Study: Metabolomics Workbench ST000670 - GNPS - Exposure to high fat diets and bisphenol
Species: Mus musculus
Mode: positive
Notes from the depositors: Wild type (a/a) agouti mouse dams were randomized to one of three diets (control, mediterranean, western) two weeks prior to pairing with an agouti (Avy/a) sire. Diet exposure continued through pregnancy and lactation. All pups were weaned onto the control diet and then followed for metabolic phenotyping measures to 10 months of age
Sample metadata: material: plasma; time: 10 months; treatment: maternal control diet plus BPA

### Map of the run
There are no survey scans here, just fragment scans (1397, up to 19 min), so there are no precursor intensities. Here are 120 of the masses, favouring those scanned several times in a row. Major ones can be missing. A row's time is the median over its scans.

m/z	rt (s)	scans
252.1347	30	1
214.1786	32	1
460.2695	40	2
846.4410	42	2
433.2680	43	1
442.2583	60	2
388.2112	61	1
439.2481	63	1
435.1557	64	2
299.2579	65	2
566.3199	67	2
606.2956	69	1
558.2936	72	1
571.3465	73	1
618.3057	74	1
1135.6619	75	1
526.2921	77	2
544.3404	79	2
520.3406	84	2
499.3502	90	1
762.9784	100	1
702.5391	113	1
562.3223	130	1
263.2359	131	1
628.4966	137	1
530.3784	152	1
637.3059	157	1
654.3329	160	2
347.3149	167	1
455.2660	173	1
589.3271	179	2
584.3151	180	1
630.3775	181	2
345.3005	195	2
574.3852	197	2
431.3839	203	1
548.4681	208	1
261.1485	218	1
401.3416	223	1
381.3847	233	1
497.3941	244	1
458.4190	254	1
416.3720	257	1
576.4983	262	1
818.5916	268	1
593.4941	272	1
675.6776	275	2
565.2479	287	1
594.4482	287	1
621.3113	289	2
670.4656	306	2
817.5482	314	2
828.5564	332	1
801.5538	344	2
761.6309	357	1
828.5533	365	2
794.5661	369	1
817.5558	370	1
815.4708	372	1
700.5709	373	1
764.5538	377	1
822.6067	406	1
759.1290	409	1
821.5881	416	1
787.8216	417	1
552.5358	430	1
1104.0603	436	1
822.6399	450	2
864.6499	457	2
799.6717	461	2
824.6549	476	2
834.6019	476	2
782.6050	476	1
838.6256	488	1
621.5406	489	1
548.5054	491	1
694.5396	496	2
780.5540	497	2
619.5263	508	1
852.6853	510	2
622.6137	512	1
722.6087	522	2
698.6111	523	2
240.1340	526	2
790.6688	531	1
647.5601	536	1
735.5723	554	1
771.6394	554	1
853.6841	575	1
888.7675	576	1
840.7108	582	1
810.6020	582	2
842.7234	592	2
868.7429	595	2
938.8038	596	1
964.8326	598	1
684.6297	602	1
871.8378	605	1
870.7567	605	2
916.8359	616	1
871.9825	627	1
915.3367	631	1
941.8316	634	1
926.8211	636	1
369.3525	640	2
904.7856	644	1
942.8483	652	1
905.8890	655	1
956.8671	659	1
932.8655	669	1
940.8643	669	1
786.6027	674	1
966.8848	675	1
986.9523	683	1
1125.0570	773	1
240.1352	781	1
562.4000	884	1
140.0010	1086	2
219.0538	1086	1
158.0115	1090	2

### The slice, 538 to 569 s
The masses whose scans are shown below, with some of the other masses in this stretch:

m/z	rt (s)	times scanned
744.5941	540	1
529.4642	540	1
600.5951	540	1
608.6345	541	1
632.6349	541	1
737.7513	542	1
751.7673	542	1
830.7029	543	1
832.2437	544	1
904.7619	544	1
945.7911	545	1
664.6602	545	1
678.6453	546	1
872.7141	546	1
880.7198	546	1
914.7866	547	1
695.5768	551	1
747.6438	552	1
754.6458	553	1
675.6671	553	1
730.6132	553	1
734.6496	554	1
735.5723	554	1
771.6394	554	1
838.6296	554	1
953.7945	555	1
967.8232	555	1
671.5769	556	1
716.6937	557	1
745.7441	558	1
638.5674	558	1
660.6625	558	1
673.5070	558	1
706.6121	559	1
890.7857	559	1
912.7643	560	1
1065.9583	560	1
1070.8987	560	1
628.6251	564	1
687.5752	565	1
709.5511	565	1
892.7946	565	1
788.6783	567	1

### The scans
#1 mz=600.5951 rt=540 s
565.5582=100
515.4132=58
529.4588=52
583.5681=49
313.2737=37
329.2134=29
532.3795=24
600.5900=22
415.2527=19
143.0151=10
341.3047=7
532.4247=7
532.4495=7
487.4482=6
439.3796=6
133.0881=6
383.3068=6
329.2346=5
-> Likely formula C37H74O4 ([M+NH4]+, ion C37H78NO4+). Estimated probability 0.94. Likely class: Glycerolipids.
Fragment ions: 600.5900 precursor; 583.5681 C37H75O4+ loss of NH3; 565.5582 C37H73O3+ loss of H2O + NH3; 313.2737 C19H37O3+

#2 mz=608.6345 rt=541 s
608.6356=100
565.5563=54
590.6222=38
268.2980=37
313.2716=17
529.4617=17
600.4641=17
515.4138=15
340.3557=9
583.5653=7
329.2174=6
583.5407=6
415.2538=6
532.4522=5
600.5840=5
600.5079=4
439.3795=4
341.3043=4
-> Ion formula C40H82NO2+; adduct and structure open. This scan alone may not settle the call.

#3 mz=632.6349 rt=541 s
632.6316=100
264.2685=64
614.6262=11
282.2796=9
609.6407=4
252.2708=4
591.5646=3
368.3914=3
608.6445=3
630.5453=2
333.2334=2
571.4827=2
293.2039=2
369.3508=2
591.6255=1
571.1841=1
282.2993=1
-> Tentative composition C42H82NO2+. This scan alone may not settle the call. Estimated probability 0.75.
Fragment ions: 632.6316 precursor; 614.6262 C42H80NO+ loss of H2O; 368.3914 C24H50NO+; 282.2796 C18H36NO+; 264.2685 C18H34N+

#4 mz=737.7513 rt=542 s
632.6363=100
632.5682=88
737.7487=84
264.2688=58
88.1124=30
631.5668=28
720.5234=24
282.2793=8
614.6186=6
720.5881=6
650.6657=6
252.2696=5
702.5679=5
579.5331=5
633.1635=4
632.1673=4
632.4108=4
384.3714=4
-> Tentative composition C47H97N2O3+. Some main peaks are unassigned, so the spectrum may be mixed.

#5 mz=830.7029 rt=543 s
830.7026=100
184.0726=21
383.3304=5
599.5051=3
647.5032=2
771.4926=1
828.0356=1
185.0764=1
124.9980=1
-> ether phosphatidylcholine; PC O-40:1; C48H96NO7P; [M+H]+.
Fragment ions: 830.7026 precursor; 647.5032 C36H72O7P+ loss of C12H25N; 383.3304 C27H43O+; 184.0726 C5H15NO4P+

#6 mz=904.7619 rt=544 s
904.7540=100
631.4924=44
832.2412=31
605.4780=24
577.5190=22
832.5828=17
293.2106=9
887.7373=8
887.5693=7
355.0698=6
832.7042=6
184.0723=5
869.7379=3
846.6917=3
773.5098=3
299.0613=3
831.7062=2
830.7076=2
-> Tentative composition C55H102NO8+.
Fragment ions: 904.7540 precursor; 887.7373 C55H99O8+ loss of NH3; 832.7042 C51H94NO7+ loss of C4H8O; 831.7062 C52H95O7+ loss of C3H7NO; 631.4924 C39H67O6+; 605.4780 C37H65O6+; 577.5190 C37H69O4+; 293.2106 C18H29O3+

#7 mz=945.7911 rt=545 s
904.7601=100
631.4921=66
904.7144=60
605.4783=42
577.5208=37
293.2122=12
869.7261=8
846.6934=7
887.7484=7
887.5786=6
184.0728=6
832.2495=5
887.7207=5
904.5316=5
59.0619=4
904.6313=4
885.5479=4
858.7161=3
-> Ion formula C57H105N2O8+; adduct and structure open. Another ion of the same compound would help confirm this. Estimated probability 0.93.
Fragment ions: 904.7601 C55H102NO8+ loss of C2H3N; 887.7484 C54H99N2O7+ loss of C3H6O; 869.7261 C55H97O7+ loss of C2H8N2O; 846.6934 C55H92NO5+; 577.5208 C37H69O4+; 293.2122 C18H29O3+

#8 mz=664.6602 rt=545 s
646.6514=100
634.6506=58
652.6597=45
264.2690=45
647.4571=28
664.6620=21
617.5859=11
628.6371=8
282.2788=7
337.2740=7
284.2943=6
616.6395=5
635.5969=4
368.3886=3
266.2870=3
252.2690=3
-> Fragments are those of a ceramide. Mass fits Cer 18:1;O2/25:0, C43H85NO3, as [M+H]+.
Fragment ions: 664.6620 precursor; 646.6514 C43H84NO2+ loss of H2O; 634.6506 C42H84NO2+ loss of CH2O; 628.6371 C43H82NO+ loss of 2 H2O; 616.6395 C42H82NO+ loss of CH4O2; 337.2740 C21H37O3+; 284.2943 C18H38NO+; 282.2788 C18H36NO+; 264.2690 C18H34N+

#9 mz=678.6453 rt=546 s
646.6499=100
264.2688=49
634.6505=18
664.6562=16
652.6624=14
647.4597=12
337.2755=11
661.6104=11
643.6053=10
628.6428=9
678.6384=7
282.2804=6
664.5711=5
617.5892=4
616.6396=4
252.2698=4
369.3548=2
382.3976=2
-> Tentative composition C43H84NO4+. This scan alone may not settle the call.

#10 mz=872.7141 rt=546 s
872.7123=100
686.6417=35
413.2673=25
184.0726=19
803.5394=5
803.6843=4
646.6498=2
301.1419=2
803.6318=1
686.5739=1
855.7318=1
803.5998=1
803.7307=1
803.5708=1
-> PC 42:1, C50H98NO8P, [M+H]+; phosphatidylcholine by its class-specific fragments.
Fragment ions: 872.7123 precursor; 803.6843 C47H96O7P+ loss of C3H3NO; 646.6498 C43H84NO2+; 184.0726 C5H15NO4P+

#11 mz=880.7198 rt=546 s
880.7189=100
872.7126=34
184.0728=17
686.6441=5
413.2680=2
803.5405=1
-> ether phosphatidylcholine; PC O-44:4; C52H98NO7P; [M+H]+.
Fragment ions: 880.7189 precursor; 686.6441 C45H84NO3+ loss of C7H15O4P; 184.0728 C5H15NO4P+

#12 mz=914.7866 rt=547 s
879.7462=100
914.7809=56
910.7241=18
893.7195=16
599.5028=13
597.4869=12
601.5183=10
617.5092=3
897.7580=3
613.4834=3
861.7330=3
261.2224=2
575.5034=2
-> Likely formula C57H100O7 ([M+NH4]+, ion C57H104NO7+). Estimated probability 0.94. Likely class: Glycerolipids.
Fragment ions: 914.7809 precursor; 879.7462 C57H99O6+ loss of H2O + NH3; 601.5183 C39H69O4+; 599.5028 C39H67O4+; 597.4869 C39H65O4+

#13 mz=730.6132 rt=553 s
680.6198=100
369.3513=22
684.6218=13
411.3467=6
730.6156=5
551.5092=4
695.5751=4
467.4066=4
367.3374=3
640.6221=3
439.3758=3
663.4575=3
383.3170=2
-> Ion formula C49H80NO3+; adduct and structure open. This scan alone may not settle the call. Some main peaks are unassigned, so the spectrum may be mixed.

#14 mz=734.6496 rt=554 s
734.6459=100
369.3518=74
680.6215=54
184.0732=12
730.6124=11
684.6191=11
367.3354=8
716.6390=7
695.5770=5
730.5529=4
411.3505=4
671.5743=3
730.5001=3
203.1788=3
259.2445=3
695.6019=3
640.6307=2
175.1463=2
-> Tentative composition C49H84NO3+. This scan alone may not settle the call.

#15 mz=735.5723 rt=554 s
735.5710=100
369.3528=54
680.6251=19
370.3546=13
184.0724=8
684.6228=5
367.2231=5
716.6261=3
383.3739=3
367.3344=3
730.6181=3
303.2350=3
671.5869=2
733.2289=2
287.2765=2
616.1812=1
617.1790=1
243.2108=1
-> Probably CE 22:6;O, C49H76O3, as [M+Na]+. Another ion of the same compound would help confirm this. Estimated probability 0.71.
Fragment ions: 735.5710 precursor; 369.3528 C27H45+; 367.2231 C22H32NaO3+

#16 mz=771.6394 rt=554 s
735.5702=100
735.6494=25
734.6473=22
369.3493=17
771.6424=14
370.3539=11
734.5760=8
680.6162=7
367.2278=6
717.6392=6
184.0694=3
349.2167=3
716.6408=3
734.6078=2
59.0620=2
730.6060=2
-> Tentative composition C44H88N2O6P+. This scan alone may not settle the call. Some main peaks are unassigned, so the spectrum may be mixed.

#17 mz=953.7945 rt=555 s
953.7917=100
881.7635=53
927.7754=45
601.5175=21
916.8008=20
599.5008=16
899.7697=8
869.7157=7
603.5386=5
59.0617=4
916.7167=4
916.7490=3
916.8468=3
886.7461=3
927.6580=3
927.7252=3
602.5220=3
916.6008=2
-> Tentative composition C59H105N2O7+. Another ion of the same compound would help confirm this. Estimated probability 0.55.
Fragment ions: 953.7917 precursor; 927.7754 C57H103N2O7+ loss of C2H2; 899.7697 C57H103O7+ loss of C2H2N2; 886.7461 C55H100NO7+ loss of C4H5N; 881.7635 C57H101O6+ loss of C2H4N2O; 869.7157 C57H93N2O4+

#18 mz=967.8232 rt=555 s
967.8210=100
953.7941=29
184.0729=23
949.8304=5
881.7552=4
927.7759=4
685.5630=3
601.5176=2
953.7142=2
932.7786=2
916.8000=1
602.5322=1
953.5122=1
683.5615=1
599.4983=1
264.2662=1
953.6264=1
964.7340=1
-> Tentative composition C57H112N2O7P+.

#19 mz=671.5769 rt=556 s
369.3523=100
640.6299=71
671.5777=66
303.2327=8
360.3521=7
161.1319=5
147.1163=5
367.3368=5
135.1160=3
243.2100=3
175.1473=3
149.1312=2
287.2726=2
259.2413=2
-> Probably CE 20:5, C47H74O2, as [M+H]+. Estimated probability 0.72.
Fragment ions: 671.5777 precursor; 369.3523 C27H45+; 367.3368 C27H43+; 303.2327 C20H31O2+; 161.1319 C12H17+; 147.1163 C11H15+

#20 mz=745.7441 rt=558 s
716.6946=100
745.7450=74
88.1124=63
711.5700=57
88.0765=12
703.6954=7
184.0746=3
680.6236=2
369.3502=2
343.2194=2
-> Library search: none. No confident formula. By mass alone: 88.1124 C5H14N+, 88.0765 C4H10NO+.

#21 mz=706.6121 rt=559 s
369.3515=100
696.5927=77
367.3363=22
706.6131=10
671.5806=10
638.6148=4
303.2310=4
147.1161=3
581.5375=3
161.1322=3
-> Lipid CE 20:4;O (C47H76O3, [M+NH4]+); chains and positions are not fixed. Estimated probability 0.92.
Fragment ions: 706.6131 precursor; 671.5806 C47H75O2+ loss of H2O + NH3; 369.3515 C27H45+; 367.3363 C27H43+

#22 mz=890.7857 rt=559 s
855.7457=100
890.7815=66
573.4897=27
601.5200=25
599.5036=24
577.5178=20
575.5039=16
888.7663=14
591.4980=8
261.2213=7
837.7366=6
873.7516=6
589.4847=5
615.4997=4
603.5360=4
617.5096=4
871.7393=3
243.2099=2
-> Likely formula C55H100O7 ([M+NH4]+, ion C55H104NO7+). Estimated probability 0.98. Likely class: Glycerolipids.
Fragment ions: 890.7815 precursor; 873.7516 C55H101O7+ loss of NH3; 855.7457 C55H99O6+ loss of H2O + NH3; 837.7366 C55H97O5+ loss of 2 H2O + NH3; 601.5200 C39H69O4+; 591.4980 C37H67O5+; 589.4847 C37H65O5+; 577.5178 C37H69O4+; 575.5039 C37H67O4+; 573.4897 C37H65O4+; 261.2213 C18H29O+

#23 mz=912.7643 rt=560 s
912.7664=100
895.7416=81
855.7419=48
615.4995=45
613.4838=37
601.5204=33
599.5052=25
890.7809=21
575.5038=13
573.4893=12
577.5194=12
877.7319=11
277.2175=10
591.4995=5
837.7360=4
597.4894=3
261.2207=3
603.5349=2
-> Tentative composition C57H102NO7+.
Fragment ions: 912.7664 precursor; 895.7416 C57H99O7+ loss of NH3; 877.7319 C57H97O6+ loss of H2O + NH3; 855.7419 C55H99O6+ loss of C2H3NO; 837.7360 C55H97O5+ loss of C2H5NO2; 615.4995 C39H67O5+; 613.4838 C39H65O5+; 601.5204 C39H69O4+; 599.5052 C39H67O4+; 591.4995 C37H67O5+; 577.5194 C37H69O4+; 575.5038 C37H67O4+; 573.4893 C37H65O4+; 277.2175 C18H29O2+

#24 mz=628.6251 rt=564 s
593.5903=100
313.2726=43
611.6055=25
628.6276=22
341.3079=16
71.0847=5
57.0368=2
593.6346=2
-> Likely formula C39H78O4 ([M+NH4]+, ion C39H82NO4+). Estimated probability 0.99. Likely class: Glycerolipids.
Fragment ions: 628.6276 precursor; 593.5903 C39H77O3+ loss of H2O + NH3; 313.2726 C19H37O3+; 71.0847 C5H11+

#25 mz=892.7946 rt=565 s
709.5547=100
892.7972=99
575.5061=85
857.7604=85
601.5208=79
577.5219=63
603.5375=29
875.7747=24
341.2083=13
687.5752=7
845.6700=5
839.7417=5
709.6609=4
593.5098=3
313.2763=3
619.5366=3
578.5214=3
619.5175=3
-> Ion formula C55H106NO7+; adduct and structure open. Estimated probability 0.99. Likely class: Glycerolipids.
Fragment ions: 892.7972 precursor; 875.7747 C55H103O7+ loss of NH3; 857.7604 C55H101O6+ loss of H2O + NH3; 603.5375 C39H71O4+; 577.5219 C37H69O4+; 575.5061 C37H67O4+

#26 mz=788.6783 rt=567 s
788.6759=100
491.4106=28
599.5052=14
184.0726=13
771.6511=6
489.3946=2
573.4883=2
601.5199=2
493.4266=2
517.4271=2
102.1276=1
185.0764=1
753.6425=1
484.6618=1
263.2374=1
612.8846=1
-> Level 3: TG 46:4 | C49H86O6 | [M+NH4]+.
Fragment ions: 788.6759 precursor; 771.6511 C49H87O6+ loss of NH3; 601.5199 C39H69O4+ loss of C10H21NO2; 599.5052 C39H67O4+ loss of C10H23NO2; 573.4883 C37H65O4+; 517.4271 C33H57O4+; 493.4266 C31H57O4+; 491.4106 C31H55O4+; 489.3946 C31H53O4+; 102.1276 C6H16N+

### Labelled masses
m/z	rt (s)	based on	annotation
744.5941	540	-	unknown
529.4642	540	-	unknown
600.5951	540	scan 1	probably C37H74O4 [M+NH4]+
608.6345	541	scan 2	probably C40H82NO2+
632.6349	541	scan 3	tentatively C42H82NO2+
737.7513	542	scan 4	tentatively C47H97N2O3+ (the spectrum may be mixed)
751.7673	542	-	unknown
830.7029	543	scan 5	PC O-40:1, C48H96NO7P [M+H]+
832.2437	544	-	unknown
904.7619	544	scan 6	tentatively C55H102NO8+
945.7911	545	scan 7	probably C57H105N2O8+
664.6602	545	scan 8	Cer 18:1;O2/25:0, C43H85NO3 [M+H]+
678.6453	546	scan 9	tentatively C43H84NO4+
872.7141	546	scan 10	PC 42:1, C50H98NO8P [M+H]+
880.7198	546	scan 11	PC O-44:4, C52H98NO7P [M+H]+
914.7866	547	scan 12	probably C57H100O7 [M+NH4]+
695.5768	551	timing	probably [M+H-H2O]+ of the molecule that gives 735.5723 (likely CE 22:6;O)
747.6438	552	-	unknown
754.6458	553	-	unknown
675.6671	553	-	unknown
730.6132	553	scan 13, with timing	probably [M+NH4]+ of the molecule that gives 735.5723 (likely CE 22:6;O)
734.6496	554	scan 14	tentatively C49H84NO3+
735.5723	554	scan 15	likely CE 22:6;O, C49H76O3 [M+Na]+
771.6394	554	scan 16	tentatively C44H88N2O6P+ (the spectrum may be mixed)
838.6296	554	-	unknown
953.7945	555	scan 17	tentatively C59H105N2O7+
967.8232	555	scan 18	tentatively C57H112N2O7P+
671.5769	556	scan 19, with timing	likely CE 20:5, C47H74O2 [M+H]+, though it may just be [M+H-H2O]+ of the molecule that gives 706.6121 (CE 20:4;O)
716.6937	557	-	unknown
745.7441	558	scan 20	unknown
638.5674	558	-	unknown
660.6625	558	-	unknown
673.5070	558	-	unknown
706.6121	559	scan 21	CE 20:4;O, C47H76O3 [M+NH4]+
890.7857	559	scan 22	probably C55H100O7 [M+NH4]+
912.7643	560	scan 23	tentatively C57H102NO7+
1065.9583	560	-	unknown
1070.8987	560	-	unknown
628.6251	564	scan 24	probably C39H78O4 [M+NH4]+
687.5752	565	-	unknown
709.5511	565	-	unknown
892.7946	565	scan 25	C55H106NO7+
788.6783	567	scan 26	TG 46:4, C49H86O6 [M+NH4]+

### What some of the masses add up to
- At 554 s, 3 masses probably come from one molecule, likely CE 22:6;O (C49H76O3): 735.5723 [M+Na]+, 730.6132 [M+NH4]+ and 695.5768 [M+H-H2O]+.